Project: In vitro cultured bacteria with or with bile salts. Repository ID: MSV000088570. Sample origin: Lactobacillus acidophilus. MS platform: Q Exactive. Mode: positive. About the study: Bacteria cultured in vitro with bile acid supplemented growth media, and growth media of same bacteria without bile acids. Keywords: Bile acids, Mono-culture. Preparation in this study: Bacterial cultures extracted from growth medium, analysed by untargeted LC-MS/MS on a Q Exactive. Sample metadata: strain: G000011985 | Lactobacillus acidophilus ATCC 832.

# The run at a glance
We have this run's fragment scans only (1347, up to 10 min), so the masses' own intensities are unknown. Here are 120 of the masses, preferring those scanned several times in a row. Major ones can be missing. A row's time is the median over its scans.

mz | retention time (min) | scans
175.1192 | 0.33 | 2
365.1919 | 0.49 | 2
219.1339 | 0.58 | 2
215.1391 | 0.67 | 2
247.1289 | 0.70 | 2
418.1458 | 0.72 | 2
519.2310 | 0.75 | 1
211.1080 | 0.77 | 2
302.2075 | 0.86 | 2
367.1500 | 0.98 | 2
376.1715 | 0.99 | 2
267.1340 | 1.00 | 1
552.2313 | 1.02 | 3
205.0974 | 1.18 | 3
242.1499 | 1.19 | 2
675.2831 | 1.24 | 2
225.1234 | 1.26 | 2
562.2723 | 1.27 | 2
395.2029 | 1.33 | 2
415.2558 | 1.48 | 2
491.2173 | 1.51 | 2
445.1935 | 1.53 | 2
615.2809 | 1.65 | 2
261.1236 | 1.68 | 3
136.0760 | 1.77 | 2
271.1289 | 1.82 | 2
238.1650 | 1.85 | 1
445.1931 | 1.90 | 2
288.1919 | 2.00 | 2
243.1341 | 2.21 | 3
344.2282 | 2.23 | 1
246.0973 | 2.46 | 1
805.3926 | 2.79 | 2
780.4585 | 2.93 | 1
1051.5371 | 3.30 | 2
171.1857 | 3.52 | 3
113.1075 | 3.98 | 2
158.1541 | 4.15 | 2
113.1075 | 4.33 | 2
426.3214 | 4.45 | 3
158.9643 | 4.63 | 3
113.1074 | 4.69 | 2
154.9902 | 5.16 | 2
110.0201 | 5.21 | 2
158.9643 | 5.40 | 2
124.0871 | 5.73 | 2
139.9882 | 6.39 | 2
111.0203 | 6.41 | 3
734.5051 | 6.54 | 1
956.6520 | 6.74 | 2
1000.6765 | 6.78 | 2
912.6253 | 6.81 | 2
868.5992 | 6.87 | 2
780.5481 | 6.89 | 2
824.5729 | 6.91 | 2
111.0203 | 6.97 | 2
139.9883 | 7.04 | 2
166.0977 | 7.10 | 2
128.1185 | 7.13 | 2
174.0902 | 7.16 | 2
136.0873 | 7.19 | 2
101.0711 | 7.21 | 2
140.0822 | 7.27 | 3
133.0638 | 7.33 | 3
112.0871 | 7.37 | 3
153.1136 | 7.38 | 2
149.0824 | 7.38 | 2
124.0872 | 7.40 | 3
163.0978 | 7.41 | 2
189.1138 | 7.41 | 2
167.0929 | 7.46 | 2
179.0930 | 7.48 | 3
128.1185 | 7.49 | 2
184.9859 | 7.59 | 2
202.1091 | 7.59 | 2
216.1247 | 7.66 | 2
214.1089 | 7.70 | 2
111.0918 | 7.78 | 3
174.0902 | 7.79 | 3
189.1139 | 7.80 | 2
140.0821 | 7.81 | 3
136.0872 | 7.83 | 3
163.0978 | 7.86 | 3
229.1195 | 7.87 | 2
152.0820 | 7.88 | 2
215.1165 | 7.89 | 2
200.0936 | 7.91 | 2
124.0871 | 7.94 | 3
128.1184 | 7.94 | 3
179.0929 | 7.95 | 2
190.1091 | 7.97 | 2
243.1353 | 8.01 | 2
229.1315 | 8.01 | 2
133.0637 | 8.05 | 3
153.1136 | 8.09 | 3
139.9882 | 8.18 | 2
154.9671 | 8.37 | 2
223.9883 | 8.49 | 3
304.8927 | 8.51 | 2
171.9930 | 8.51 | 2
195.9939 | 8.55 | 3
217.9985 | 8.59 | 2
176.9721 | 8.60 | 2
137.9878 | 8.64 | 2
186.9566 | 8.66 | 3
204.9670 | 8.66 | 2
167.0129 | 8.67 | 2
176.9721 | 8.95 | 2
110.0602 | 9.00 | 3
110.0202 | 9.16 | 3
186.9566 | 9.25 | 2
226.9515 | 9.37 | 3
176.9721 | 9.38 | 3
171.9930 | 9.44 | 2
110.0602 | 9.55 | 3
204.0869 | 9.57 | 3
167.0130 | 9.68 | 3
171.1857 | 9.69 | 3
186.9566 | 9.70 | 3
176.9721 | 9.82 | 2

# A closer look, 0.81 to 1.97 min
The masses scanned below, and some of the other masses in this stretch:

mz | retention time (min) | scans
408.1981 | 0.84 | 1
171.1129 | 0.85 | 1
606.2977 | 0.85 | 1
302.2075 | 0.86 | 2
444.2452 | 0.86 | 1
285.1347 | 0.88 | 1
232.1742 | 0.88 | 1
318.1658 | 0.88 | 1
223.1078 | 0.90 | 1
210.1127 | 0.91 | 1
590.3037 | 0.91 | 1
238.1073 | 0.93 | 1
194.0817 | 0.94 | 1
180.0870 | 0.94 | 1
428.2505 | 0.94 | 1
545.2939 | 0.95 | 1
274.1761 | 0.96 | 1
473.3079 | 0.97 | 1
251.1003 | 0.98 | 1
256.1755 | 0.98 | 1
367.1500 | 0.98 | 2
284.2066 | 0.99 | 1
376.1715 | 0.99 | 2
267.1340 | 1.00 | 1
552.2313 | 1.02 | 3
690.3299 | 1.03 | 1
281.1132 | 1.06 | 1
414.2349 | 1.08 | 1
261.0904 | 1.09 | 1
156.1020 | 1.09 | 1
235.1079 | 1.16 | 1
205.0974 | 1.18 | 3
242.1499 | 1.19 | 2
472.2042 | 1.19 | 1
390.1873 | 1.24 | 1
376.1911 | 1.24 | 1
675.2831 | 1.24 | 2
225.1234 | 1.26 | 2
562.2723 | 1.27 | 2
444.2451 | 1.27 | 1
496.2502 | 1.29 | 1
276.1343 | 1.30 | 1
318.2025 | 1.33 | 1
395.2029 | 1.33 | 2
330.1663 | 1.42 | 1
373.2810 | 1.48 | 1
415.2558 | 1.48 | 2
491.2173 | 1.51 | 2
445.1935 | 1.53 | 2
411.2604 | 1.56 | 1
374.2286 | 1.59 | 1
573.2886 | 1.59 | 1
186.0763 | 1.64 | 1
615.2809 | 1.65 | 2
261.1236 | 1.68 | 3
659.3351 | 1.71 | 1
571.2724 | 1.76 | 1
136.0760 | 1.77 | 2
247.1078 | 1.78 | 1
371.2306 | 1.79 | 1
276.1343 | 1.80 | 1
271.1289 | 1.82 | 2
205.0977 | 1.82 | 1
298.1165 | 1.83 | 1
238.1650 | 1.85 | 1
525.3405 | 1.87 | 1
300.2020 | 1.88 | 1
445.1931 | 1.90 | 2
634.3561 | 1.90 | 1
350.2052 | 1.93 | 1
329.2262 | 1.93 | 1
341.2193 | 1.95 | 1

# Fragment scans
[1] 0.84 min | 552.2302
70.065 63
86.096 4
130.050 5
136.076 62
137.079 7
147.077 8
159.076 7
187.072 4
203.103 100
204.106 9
Tentatively CC(NC(=O)C(N)CC(=O)O)C(=O)NC(Cc1ccc(O)cc1)C(=O)N1CCCC1C(=O)NC(CO)C(=O)O or a related isomer (C24H33N5O10, [M+H]+).
Candidates for C24H33N5O10 [M+H]+, with the chance of each: CC(NC(=O)C(N)CC(=O)O)C(=O)NC(Cc1ccc(O)cc1)C(=O)N1CCCC1C(=O)NC(CO)C(=O)O, p=24%; NCC(=O)NC(CCC(=O)O)C(=O)NC(Cc1ccc(O)cc1)C(=O)N1CCCC1C(=O)NC(CO)C(=O)O (in silico), p=3%; other, p=73%
Assigned peaks: 70.065 C4H8N+; 130.050 C5H8NO3+; 136.076 C8H10NO+; 147.077 C5H11N2O3+; 159.076 C6H11N2O3+; 203.103 C8H15N2O4+

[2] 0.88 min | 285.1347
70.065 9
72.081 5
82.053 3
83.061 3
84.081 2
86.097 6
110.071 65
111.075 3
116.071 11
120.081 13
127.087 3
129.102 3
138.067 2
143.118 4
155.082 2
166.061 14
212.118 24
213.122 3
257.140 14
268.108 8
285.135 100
Tentatively CYCLO(-HIS-PHE), O=C1NC(Cc2cnc[nH]2)C(=O)NC1Cc1ccccc1 or a related isomer (C15H16N4O2, [M+H]+).
Assigned peaks: 70.065 C4H8N+; 72.081 C4H10N+; 83.061 C4H7N2+; 86.097 C5H12N+; 110.071 C5H8N3+; 116.071 C5H10NO2+; 120.081 C8H10N+; 127.087 C6H11N2O+; 166.061 C7H8N3O2+; 212.118 C13H14N3+; 257.140 C14H17N4O+; 268.108 C15H14N3O2+; 285.135 C15H17N4O2+ (precursor)

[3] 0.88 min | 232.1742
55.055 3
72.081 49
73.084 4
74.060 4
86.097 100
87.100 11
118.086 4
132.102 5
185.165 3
By mass alone: 86.097 C5H12N+, 72.081 C4H10N+.

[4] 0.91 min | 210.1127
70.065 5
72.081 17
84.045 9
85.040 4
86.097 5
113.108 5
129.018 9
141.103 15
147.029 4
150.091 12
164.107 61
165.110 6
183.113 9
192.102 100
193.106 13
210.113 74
Likely formula C11H15NO3 ([M+H]+, ion C11H16NO3+).
Assigned peaks: 70.065 C4H8N+; 72.081 C4H10N+; 84.045 C4H6NO+; 86.097 C5H12N+; 150.091 C9H12NO+; 164.107 C10H14NO+; 192.102 C11H14NO2+; 210.113 C11H16NO3+ (precursor)

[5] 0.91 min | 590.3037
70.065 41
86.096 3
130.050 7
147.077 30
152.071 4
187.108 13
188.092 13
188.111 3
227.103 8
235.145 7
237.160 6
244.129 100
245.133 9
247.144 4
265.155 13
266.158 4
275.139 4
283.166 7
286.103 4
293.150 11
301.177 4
Tentative composition C25H44N5O11+.
Assigned peaks: 70.065 C4H8N+; 130.050 C5H8NO3+; 147.077 C5H11N2O3+; 152.071 C8H10NO2+; 187.108 C8H15N2O3+; 188.092 C8H14NO4+; 227.103 C10H15N2O4+; 235.145 C13H19N2O2+; 237.160 C13H21N2O2+; 244.129 C10H18N3O4+; 247.144 C14H19N2O2+; 265.155 C14H21N2O3+; 275.139 C15H19N2O3+; 283.166 C14H23N2O4+; 293.150 C15H21N2O4+

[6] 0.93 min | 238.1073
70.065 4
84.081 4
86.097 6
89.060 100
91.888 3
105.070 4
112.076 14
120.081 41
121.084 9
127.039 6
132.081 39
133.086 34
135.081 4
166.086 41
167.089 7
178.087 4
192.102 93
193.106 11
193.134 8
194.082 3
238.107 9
Likely formula C12H15NO4 ([M+H]+, ion C12H16NO4+).
Candidates for C12H15NO4 [M+H]+, with the chance of each: N-lactoyl-phenylalanine, CC(O)C(=O)NC(Cc1ccccc1)C(=O)O, p=9%; 2-[(2-methoxyacetyl)amino]-3-phenylpropanoic acid, COCC(=O)NC(Cc1ccccc1)C(=O)O, p=4%; other, p=87%
Assigned peaks: 84.081 C5H10N+; 86.097 C5H12N+; 89.060 C4H9O2+; 105.070 C8H9+; 112.076 C6H10NO+; 120.081 C8H10N+; 127.039 C6H7O3+; 132.081 C9H10N+; 133.086 C6H13O3+; 135.081 C9H11O+; 166.086 C9H12NO2+; 192.102 C11H14NO2+; 238.107 C12H16NO4+ (precursor)

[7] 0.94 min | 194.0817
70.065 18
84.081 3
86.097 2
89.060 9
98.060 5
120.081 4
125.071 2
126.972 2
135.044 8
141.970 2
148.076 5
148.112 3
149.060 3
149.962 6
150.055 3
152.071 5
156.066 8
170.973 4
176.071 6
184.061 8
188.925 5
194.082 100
Tentative composition C10H12NO3+.
Assigned peaks: 70.065 C4H8N+; 89.060 C4H9O2+; 98.060 C5H8NO+; 120.081 C8H10N+; 135.044 C8H7O2+; 148.076 C9H10NO+; 149.060 C9H9O2+; 150.055 C8H8NO2+; 152.071 C8H10NO2+; 156.066 C7H10NO3+; 176.071 C10H10NO2+; 194.082 C10H12NO3+ (precursor)

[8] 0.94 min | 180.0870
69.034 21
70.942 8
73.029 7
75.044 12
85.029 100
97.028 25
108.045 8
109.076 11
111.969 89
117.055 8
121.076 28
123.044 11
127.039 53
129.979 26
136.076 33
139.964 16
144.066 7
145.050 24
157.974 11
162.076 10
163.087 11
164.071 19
The ion is C6H14NO5+.

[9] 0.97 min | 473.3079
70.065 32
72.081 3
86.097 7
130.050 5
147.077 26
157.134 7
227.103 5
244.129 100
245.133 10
Tentative composition C21H41N6O6+. The call may need more than this one scan.
Assigned peaks: 70.065 C4H8N+; 86.097 C5H12N+; 130.050 C5H8NO3+; 147.077 C5H11N2O3+; 157.134 C8H17N2O+; 227.103 C10H15N2O4+; 244.129 C10H18N3O4+

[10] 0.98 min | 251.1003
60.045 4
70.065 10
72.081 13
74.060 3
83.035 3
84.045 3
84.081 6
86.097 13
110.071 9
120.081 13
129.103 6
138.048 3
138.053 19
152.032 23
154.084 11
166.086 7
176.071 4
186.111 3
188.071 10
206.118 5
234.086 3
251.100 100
Tentative composition C10H16N2NaO4+. Class: Carboxylic acids and derivatives.
Assigned peaks: 60.045 C2H6NO+; 70.065 C4H8N+; 72.081 C4H10N+; 74.060 C3H8NO+; 84.045 C4H6NO+; 84.081 C5H10N+; 86.097 C5H12N+; 120.081 C8H10N+; 129.103 C6H13N2O+; 138.053 C5H9NNaO2+; 152.032 C5H7NNaO3+; 154.084 C6H13NNaO2+; 166.086 C9H12NO2+; 176.071 C10H10NO2+; 251.100 C10H16N2NaO4+ (precursor)

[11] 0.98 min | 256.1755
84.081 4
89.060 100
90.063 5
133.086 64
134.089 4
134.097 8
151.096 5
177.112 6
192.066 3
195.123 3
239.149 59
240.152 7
[M+NH4]+ of C10H22O6, probably pentaethylene glycol, OCCOCCOCCOCCOCCO. Class: Organooxygen compounds.
Candidates for C10H22O6 [M+NH4]+, with the chance of each: pentaethylene glycol, OCCOCCOCCOCCOCCO, p=90%; other, p=10%
Assigned peaks: 89.060 C4H9O2+; 133.086 C6H13O3+; 151.096 C6H15O4+; 177.112 C8H17O4+; 239.149 C10H23O6+

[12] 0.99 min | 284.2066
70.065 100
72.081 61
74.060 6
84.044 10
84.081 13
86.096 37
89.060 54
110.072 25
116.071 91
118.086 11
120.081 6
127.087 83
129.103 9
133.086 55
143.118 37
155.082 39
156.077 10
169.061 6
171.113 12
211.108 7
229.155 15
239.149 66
Tentative composition C12H30NO6+. Class: Organooxygen compounds. A better scan would help confirm this.
Assigned peaks: 89.060 C4H9O2+; 133.086 C6H13O3+; 239.149 C10H23O6+

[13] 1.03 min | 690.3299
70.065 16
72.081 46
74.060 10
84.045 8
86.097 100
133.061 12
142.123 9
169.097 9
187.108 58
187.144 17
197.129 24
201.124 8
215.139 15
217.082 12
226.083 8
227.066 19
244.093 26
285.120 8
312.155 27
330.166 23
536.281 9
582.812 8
Likely formula C28H47N7O13 ([M+H]+, ion C28H48N7O13+).
Assigned peaks: 70.065 C4H8N+; 72.081 C4H10N+; 74.060 C3H8NO+; 84.045 C4H6NO+; 86.097 C5H12N+; 133.061 C4H9N2O3+; 142.123 C8H16NO+; 169.097 C8H13N2O2+; 187.108 C8H15N2O3+; 187.144 C9H19N2O2+; 197.129 C10H17N2O2+; 201.124 C9H17N2O3+; 215.139 C10H19N2O3+; 217.082 C8H13N2O5+; 226.083 C9H12N3O4+; 227.066 C9H11N2O5+; 244.093 C9H14N3O5+; 285.120 C11H17N4O5+; 312.155 C14H22N3O5+; 330.166 C14H24N3O6+; 536.281 C23H42N3O11+

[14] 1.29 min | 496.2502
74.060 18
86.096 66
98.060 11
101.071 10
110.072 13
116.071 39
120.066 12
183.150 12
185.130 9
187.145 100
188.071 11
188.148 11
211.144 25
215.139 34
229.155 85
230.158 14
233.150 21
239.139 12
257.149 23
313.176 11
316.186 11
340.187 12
Likely formula C20H37N3O11 ([M+H]+, ion C20H38N3O11+).
Assigned peaks: 74.060 C3H8NO+; 86.096 C5H12N+; 98.060 C5H8NO+; 101.071 C4H9N2O+; 110.072 C5H8N3+; 116.071 C5H10NO2+; 120.066 C4H10NO3+; 183.150 C10H19N2O+; 187.145 C9H19N2O2+; 188.071 C11H10NO2+; 211.144 C11H19N2O2+; 215.139 C10H19N2O3+; 229.155 C11H21N2O3+; 233.150 C10H21N2O4+; 239.139 C12H19N2O3+; 257.149 C12H21N2O4+; 313.176 C15H25N2O5+; 316.186 C14H26N3O5+

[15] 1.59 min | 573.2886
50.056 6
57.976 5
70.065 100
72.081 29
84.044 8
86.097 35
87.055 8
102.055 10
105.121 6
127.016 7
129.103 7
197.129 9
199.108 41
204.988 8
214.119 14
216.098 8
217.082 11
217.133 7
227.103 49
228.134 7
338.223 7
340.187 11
Likely formula C24H40N6O10 ([M+H]+, ion C24H41N6O10+). Class: Polypeptides.
Candidates for C24H40N6O10 [M+H]+, with the chance of each: CC(C)CC(NC(=O)C(CCC(=O)O)NC(=O)C1CCCN1)C(=O)NC(CC(N)=O)C(=O)NC(C(=O)O)C(C)O (in silico), p=9%; CCC(C)C(NC(=O)C(CCC(=O)O)NC(=O)C1CCCN1)C(=O)NC(CC(N)=O)C(=O)NC(C(=O)O)C(C)O (in silico), p=3%; other, p=88%
Assigned peaks: 70.065 C4H8N+; 72.081 C4H10N+; 84.044 C4H6NO+; 86.097 C5H12N+; 87.055 C3H7N2O+; 102.055 C4H8NO2+; 129.103 C6H13N2O+; 197.129 C10H17N2O2+; 199.108 C9H15N2O3+; 214.119 C9H16N3O3+; 216.098 C8H14N3O4+; 217.082 C8H13N2O5+; 227.103 C10H15N2O4+; 228.134 C10H18N3O3+; 338.223 C21H28N3O+; 340.187 C16H26N3O5+

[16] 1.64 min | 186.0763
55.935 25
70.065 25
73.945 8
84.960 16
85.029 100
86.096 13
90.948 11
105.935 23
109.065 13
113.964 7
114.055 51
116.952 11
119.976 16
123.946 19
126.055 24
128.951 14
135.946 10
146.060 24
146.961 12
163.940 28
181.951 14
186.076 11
The ion is C8H12NO4+. Another ion of the same compound would help confirm this.
Assigned peaks: 70.065 C4H8N+; 85.029 C4H5O2+; 86.096 C5H12N+; 109.065 C7H9O+; 114.055 C5H8NO2+; 126.055 C6H8NO2+; 186.076 C8H12NO4+ (precursor)

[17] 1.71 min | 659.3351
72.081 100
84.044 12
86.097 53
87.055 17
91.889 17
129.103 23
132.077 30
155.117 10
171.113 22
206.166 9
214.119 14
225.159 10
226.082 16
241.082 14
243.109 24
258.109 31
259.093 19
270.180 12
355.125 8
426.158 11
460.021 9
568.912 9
Likely formula C27H46N8O11 ([M+H]+, ion C27H47N8O11+). Class: Polypeptides.
Assigned peaks: 72.081 C4H10N+; 84.044 C4H6NO+; 86.097 C5H12N+; 87.055 C3H7N2O+; 129.103 C6H13N2O+; 132.077 C4H10N3O2+; 155.117 C8H15N2O+; 171.113 C8H15N2O2+; 214.119 C9H16N3O3+; 225.159 C12H21N2O2+; 226.082 C9H12N3O4+; 241.082 C10H13N2O5+; 243.109 C9H15N4O4+; 258.109 C10H16N3O5+; 259.093 C10H15N2O6+; 270.180 C11H22N6O2+•; 355.125 C14H19N4O7+; 426.158 C12H24N7O10+

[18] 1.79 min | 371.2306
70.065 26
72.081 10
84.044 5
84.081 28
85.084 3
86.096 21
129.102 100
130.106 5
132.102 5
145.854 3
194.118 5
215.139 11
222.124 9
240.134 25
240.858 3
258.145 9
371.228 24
The ion is C17H31N4O5+.
Candidates, with the chance of each: Glu-Lys-Leu, CC(C)CC(NC(=O)C(CCCCN)NC(=O)C(N)CCC(=O)O)C(=O)O as [M+H-H2O]+, p=6%; CC(C)CC(NC(=O)C(CCCCN)NC(=O)C1CCC(=O)N1)C(=O)O as [M+H]+ (in silico), p=4%; Glu-Lys-Ile, CCC(C)C(NC(=O)C(CCCCN)NC(=O)C(N)CCC(=O)O)C(=O)O as [M+H-H2O]+, p=4%; other, p=86%
Assigned peaks: 70.065 C4H8N+; 72.081 C4H10N+; 84.044 C4H6NO+; 84.081 C5H10N+; 86.096 C5H12N+; 129.102 C6H13N2O+; 132.102 C6H14NO2+; 194.118 C11H16NO2+; 215.139 C10H19N2O3+; 222.124 C11H16N3O2+; 240.134 C11H18N3O3+; 258.145 C11H20N3O4+; 371.228 C17H31N4O5+ (precursor)

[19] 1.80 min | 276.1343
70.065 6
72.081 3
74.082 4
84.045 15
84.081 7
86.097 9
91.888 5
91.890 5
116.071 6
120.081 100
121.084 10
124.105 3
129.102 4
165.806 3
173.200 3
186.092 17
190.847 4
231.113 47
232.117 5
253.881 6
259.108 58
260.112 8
The ion is C14H18N3O3+. Class: Carboxylic acids and derivatives.
Assigned peaks: 70.065 C4H8N+; 84.045 C4H6NO+; 84.081 C5H10N+; 86.097 C5H12N+; 116.071 C5H10NO2+; 120.081 C8H10N+; 129.102 C6H13N2O+; 186.092 C12H12NO+; 231.113 C13H15N2O2+; 259.108 C14H15N2O3+

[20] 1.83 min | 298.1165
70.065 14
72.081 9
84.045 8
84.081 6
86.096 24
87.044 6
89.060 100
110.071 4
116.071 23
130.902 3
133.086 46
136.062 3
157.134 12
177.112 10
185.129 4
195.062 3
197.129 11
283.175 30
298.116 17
The ion is C14H17N3NaO3+. Class: Carboxylic acids and derivatives. Another ion of the same compound would help confirm this.
Assigned peaks: 70.065 C4H8N+; 72.081 C4H10N+; 84.045 C4H6NO+; 84.081 C5H10N+; 86.096 C5H12N+; 87.044 C4H7O2+; 116.071 C5H10NO2+; 298.116 C14H17N3NaO3+ (precursor)

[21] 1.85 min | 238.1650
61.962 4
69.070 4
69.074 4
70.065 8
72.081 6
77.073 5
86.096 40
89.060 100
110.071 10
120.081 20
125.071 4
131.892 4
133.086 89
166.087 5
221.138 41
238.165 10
The ion is C10H24NO5+. Class: Organooxygen compounds.
Assigned peaks: 69.070 C5H9+; 89.060 C4H9O2+; 133.086 C6H13O3+; 221.138 C10H21O5+; 238.165 C10H24NO5+ (precursor)

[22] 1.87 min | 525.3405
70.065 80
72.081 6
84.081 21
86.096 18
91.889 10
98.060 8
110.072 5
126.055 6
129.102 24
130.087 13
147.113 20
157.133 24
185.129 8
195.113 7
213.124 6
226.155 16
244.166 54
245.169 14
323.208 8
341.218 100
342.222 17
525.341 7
Likely formula C25H44N6O6 ([M+H]+, ion C25H45N6O6+).
Candidates for C25H44N6O6 [M+H]+, with the chance of each: CCC(C)C(NC(=O)C(C)N)C(=O)N1CCCC1C(=O)N1CCCC1C(=O)NC(CCCCN)C(=O)O (in silico), p=15%; CC(C)CC(NC(=O)C(C)N)C(=O)N1CCCC1C(=O)N1CCCC1C(=O)NC(CCCCN)C(=O)O (in silico), p=9%; other, p=76%
Assigned peaks: 70.065 C4H8N+; 72.081 C4H10N+; 84.081 C5H10N+; 86.096 C5H12N+; 98.060 C5H8NO+; 110.072 C5H8N3+; 126.055 C6H8NO2+; 129.102 C6H13N2O+; 130.087 C6H12NO2+; 147.113 C6H15N2O2+; 157.133 C8H17N2O+; 185.129 C9H17N2O2+; 195.113 C10H15N2O2+; 213.124 C10H17N2O3+; 226.155 C11H20N3O2+; 244.166 C11H22N3O3+; 323.208 C16H27N4O3+; 341.218 C16H29N4O4+; 525.341 C25H45N6O6+ (precursor)

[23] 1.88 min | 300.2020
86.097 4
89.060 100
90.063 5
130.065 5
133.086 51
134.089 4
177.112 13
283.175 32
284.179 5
[M+NH4]+ of C12H26O7: Hexaethylene glycol, OCCOCCOCCOCCOCCOCCO. Class: Organooxygen compounds.
Candidates for C12H26O7 [M+NH4]+, with the chance of each: Hexaethylene glycol, OCCOCCOCCOCCOCCOCCO, p=93%; other, p=7%
Assigned peaks: 89.060 C4H9O2+; 133.086 C6H13O3+; 283.175 C12H27O7+

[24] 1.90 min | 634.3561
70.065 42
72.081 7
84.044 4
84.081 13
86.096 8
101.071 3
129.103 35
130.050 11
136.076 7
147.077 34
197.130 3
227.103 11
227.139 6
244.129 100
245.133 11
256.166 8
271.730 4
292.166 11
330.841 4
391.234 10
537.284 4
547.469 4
Likely formula C30H47N7O8 ([M+H]+, ion C30H48N7O8+).
Candidates for C30H47N7O8 [M+H]+, with the chance of each: CC(C)C(NC(=O)C(CCCCN)NC(=O)C(N)Cc1ccc(O)cc1)C(=O)N1CCCC1C(=O)NC(CCC(N)=O)C(=O)O (in silico), p=21%; CC(C)C(NC(=O)C(Cc1ccc(O)cc1)NC(=O)C(N)CCCCN)C(=O)N1CCCC1C(=O)NC(CCC(N)=O)C(=O)O (in silico), p=4%; other, p=75%
Assigned peaks: 70.065 C4H8N+; 72.081 C4H10N+; 84.044 C4H6NO+; 84.081 C5H10N+; 86.096 C5H12N+; 129.103 C6H13N2O+; 130.050 C5H8NO3+; 136.076 C8H10NO+; 147.077 C5H11N2O3+; 227.103 C10H15N2O4+; 227.139 C11H19N2O3+; 244.129 C10H18N3O4+; 256.166 C12H22N3O3+; 292.166 C15H22N3O3+; 391.234 C20H31N4O4+

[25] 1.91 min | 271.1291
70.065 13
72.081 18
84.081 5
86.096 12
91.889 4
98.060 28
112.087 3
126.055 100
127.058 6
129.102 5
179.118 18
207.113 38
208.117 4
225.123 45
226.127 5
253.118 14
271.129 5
Likely formula C12H18N2O5 ([M+H]+, ion C12H19N2O5+). Class: Carboxylic acids and derivatives.
Candidates for C12H18N2O5 [M+H]+, with the chance of each: CC(C)C(NC(=O)C1CCCC(C(=O)O)=N1)C(=O)O (in silico), p=17%; other, p=83%
Assigned peaks: 70.065 C4H8N+; 72.081 C4H10N+; 84.081 C5H10N+; 86.096 C5H12N+; 98.060 C5H8NO+; 126.055 C6H8NO2+; 129.102 C6H13N2O+; 179.118 C10H15N2O+; 207.113 C11H15N2O2+; 225.123 C11H17N2O3+; 253.118 C12H17N2O4+; 271.129 C12H19N2O5+ (precursor)

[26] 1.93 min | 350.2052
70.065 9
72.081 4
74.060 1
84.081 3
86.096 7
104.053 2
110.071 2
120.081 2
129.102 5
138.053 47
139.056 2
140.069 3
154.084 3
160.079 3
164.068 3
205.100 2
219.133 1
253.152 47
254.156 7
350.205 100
Likely formula C16H29N3O4 ([M+Na]+, ion C16H29N3NaO4+).
Candidates for C16H29N3O4 [M+Na]+, with the chance of each: Val-Leu-Pro, CC(C)CC(NC(=O)C(N)C(C)C)C(=O)N1CCCC1C(=O)O, p=22%; Val-Ile-Pro, CCC(C)C(NC(=O)C(N)C(C)C)C(=O)N1CCCC1C(=O)O, p=14%; other, p=64%
Assigned peaks: 70.065 C4H8N+; 72.081 C4H10N+; 84.081 C5H10N+; 86.096 C5H12N+; 110.071 C5H8N3+; 129.102 C6H13N2O+; 138.053 C5H9NNaO2+; 140.069 C5H11NNaO2+; 154.084 C6H13NNaO2+; 164.068 C7H11NNaO2+; 253.152 C11H22N2NaO3+; 350.205 C16H29N3NaO4+ (precursor)

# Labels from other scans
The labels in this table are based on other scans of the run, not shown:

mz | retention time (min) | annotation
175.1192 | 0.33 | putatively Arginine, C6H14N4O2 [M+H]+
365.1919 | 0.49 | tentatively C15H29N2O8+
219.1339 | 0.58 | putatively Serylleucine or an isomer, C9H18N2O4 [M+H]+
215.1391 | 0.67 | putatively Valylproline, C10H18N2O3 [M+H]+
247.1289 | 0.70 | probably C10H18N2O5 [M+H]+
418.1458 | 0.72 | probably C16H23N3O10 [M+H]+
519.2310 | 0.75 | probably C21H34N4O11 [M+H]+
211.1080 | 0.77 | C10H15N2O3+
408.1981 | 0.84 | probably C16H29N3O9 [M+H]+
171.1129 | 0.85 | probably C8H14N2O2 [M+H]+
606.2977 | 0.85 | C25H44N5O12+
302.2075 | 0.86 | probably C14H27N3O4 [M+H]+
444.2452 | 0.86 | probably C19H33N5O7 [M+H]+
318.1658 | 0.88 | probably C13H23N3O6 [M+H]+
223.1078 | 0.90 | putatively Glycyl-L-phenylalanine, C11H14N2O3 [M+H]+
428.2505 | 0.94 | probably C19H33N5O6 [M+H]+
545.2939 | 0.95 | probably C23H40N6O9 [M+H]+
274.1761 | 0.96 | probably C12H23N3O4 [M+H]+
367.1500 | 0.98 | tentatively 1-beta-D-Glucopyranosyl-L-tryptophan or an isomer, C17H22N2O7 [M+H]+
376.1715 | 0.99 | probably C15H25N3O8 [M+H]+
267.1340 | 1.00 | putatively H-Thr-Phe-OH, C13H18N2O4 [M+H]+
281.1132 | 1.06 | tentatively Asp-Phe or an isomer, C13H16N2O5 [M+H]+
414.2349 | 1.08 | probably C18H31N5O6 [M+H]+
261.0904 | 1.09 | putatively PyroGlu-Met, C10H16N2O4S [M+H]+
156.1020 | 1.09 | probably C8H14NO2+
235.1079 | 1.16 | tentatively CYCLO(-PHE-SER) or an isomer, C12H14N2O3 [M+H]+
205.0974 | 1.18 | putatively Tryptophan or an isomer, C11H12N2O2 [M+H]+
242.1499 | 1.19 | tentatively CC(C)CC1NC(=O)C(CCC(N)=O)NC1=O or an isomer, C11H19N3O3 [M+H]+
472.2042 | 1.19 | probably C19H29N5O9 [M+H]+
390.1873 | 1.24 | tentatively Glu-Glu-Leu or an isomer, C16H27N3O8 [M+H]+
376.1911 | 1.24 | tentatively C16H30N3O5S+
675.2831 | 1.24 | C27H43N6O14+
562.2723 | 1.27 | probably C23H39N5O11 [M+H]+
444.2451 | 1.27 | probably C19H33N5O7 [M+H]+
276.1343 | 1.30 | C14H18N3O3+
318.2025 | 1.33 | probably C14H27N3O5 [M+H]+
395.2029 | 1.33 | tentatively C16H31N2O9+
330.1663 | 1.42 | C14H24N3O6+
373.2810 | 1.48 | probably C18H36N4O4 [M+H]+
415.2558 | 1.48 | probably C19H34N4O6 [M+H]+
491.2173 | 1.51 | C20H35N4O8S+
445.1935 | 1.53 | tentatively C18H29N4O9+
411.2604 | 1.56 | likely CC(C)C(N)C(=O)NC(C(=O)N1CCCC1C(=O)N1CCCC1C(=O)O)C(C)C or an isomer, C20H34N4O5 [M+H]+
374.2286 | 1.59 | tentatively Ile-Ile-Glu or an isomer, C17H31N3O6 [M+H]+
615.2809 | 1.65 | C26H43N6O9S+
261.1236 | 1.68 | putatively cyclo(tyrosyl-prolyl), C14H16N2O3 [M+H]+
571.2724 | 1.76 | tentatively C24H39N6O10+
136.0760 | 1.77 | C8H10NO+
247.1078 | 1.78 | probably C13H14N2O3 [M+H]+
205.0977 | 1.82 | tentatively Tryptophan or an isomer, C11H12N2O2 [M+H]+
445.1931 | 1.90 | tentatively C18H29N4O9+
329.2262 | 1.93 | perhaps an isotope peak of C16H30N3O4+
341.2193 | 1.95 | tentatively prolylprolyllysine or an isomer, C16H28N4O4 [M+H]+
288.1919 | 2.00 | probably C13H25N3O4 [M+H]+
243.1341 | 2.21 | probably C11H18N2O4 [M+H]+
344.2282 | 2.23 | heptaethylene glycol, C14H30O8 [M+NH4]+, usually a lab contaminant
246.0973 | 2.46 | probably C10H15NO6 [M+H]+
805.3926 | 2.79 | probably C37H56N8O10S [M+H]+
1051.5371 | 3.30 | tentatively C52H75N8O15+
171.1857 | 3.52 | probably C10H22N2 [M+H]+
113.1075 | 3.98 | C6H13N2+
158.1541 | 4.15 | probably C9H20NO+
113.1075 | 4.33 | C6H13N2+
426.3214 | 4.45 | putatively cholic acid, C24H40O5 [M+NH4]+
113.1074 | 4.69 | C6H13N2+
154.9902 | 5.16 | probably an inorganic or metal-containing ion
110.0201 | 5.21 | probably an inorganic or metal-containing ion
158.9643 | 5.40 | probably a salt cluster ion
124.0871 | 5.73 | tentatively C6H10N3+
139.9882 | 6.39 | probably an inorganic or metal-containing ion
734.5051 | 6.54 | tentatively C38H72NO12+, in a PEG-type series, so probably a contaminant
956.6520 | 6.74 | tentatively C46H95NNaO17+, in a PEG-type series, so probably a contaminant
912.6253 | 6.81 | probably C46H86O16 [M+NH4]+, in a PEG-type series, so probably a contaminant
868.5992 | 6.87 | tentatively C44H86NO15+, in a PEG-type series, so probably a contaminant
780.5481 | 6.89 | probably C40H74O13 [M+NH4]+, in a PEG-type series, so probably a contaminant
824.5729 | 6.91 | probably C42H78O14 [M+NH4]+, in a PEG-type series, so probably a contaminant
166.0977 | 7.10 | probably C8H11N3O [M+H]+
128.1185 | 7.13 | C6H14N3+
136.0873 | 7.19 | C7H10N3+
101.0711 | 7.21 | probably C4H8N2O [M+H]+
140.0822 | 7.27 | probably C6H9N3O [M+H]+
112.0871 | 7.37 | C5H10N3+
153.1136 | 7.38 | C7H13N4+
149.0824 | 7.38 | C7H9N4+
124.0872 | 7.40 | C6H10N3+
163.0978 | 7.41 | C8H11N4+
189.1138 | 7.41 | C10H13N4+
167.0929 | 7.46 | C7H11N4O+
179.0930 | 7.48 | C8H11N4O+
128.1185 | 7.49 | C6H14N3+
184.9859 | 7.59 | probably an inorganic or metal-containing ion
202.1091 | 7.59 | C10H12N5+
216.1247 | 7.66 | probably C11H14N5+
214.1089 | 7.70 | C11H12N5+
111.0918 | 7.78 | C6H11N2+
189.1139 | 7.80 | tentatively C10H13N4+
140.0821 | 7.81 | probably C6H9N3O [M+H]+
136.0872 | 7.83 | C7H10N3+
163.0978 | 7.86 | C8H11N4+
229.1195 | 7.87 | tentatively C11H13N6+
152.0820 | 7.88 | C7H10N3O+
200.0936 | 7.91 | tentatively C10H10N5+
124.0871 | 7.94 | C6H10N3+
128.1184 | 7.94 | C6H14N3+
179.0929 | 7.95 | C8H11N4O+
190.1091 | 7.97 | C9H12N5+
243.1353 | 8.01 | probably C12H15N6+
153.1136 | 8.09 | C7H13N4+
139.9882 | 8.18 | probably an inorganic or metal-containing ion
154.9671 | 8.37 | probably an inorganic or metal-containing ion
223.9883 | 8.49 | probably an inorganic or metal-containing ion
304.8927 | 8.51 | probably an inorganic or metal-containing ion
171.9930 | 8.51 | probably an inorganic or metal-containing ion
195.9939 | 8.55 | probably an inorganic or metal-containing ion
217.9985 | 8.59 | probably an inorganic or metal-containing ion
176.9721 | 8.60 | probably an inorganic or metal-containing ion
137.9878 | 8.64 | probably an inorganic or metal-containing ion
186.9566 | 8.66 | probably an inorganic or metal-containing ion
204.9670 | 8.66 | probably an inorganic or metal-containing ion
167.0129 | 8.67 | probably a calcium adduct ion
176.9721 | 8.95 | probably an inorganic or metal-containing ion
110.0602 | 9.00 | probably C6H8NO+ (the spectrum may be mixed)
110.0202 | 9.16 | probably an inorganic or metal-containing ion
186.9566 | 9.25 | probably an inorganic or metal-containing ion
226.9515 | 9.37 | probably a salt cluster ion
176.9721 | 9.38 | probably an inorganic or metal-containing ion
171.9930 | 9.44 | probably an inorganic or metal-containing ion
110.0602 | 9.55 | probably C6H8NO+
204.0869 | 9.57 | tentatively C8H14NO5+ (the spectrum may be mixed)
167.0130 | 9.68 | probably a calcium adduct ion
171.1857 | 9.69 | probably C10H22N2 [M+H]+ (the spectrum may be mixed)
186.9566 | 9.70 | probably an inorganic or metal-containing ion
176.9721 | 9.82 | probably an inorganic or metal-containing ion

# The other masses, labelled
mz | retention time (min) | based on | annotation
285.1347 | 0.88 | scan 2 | tentatively CYCLO(-HIS-PHE) or an isomer, C15H16N4O2 [M+H]+
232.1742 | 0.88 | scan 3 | unknown
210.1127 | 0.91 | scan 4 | probably C11H15NO3 [M+H]+
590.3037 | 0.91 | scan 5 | tentatively C25H44N5O11+
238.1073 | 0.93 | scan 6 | probably C12H15NO4 [M+H]+
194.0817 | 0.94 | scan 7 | tentatively C10H12NO3+
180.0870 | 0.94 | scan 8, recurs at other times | probably C6H14NO5+ (perhaps background, or a peak's tail)
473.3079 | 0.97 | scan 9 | tentatively C21H41N6O6+
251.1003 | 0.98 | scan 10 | tentatively C10H16N2NaO4+
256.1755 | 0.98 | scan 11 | likely pentaethylene glycol, C10H22O6 [M+NH4]+, usually a lab contaminant
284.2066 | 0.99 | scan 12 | tentatively C12H30NO6+
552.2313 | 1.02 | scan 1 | tentatively CC(NC(=O)C(N)CC(=O)O)C(=O)NC(Cc1ccc(O)cc1)C(=O)N1CCCC1C(=O)NC(CO)C(=O)O or an isomer, C24H33N5O10 [M+H]+
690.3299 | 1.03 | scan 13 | probably C28H47N7O13 [M+H]+
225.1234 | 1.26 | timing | probably [M+H-NH3]+ of the molecule that gives 242.1499 (tentatively CC(C)CC1NC(=O)C(CCC(N)=O)NC1=O or an isomer)
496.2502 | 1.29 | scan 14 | probably C20H37N3O11 [M+H]+
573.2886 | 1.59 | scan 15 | probably C24H40N6O10 [M+H]+
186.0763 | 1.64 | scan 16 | probably C8H12NO4+
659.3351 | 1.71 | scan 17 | probably C27H46N8O11 [M+H]+
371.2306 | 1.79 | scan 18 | C17H31N4O5+
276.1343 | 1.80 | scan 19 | C14H18N3O3+
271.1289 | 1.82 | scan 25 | probably C12H18N2O5 [M+H]+
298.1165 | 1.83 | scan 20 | probably C14H17N3NaO3+
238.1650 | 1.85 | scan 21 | C10H24NO5+
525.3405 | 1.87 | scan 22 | probably C25H44N6O6 [M+H]+
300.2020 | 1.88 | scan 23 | Hexaethylene glycol, C12H26O7 [M+NH4]+, usually a lab contaminant
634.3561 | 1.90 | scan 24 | probably C30H47N7O8 [M+H]+
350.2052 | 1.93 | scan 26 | probably C16H29N3O4 [M+Na]+
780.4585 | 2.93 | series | probably an ethoxylated polymer, one of a series with steps of C2H4O
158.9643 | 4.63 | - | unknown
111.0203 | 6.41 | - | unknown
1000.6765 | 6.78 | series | probably an ethoxylated polymer, one of a series with steps of C2H4O
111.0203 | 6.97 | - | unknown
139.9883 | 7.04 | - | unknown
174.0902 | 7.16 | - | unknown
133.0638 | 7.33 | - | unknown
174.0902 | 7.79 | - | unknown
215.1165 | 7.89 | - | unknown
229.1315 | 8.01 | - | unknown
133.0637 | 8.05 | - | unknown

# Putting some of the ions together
- At 1.19 min, 2 masses probably come from one molecule, tentatively CC(C)CC1NC(=O)C(CCC(N)=O)NC1=O or an isomer (C11H19N3O3): 242.1499 [M+H]+ and 225.1234 [M+H-NH3]+.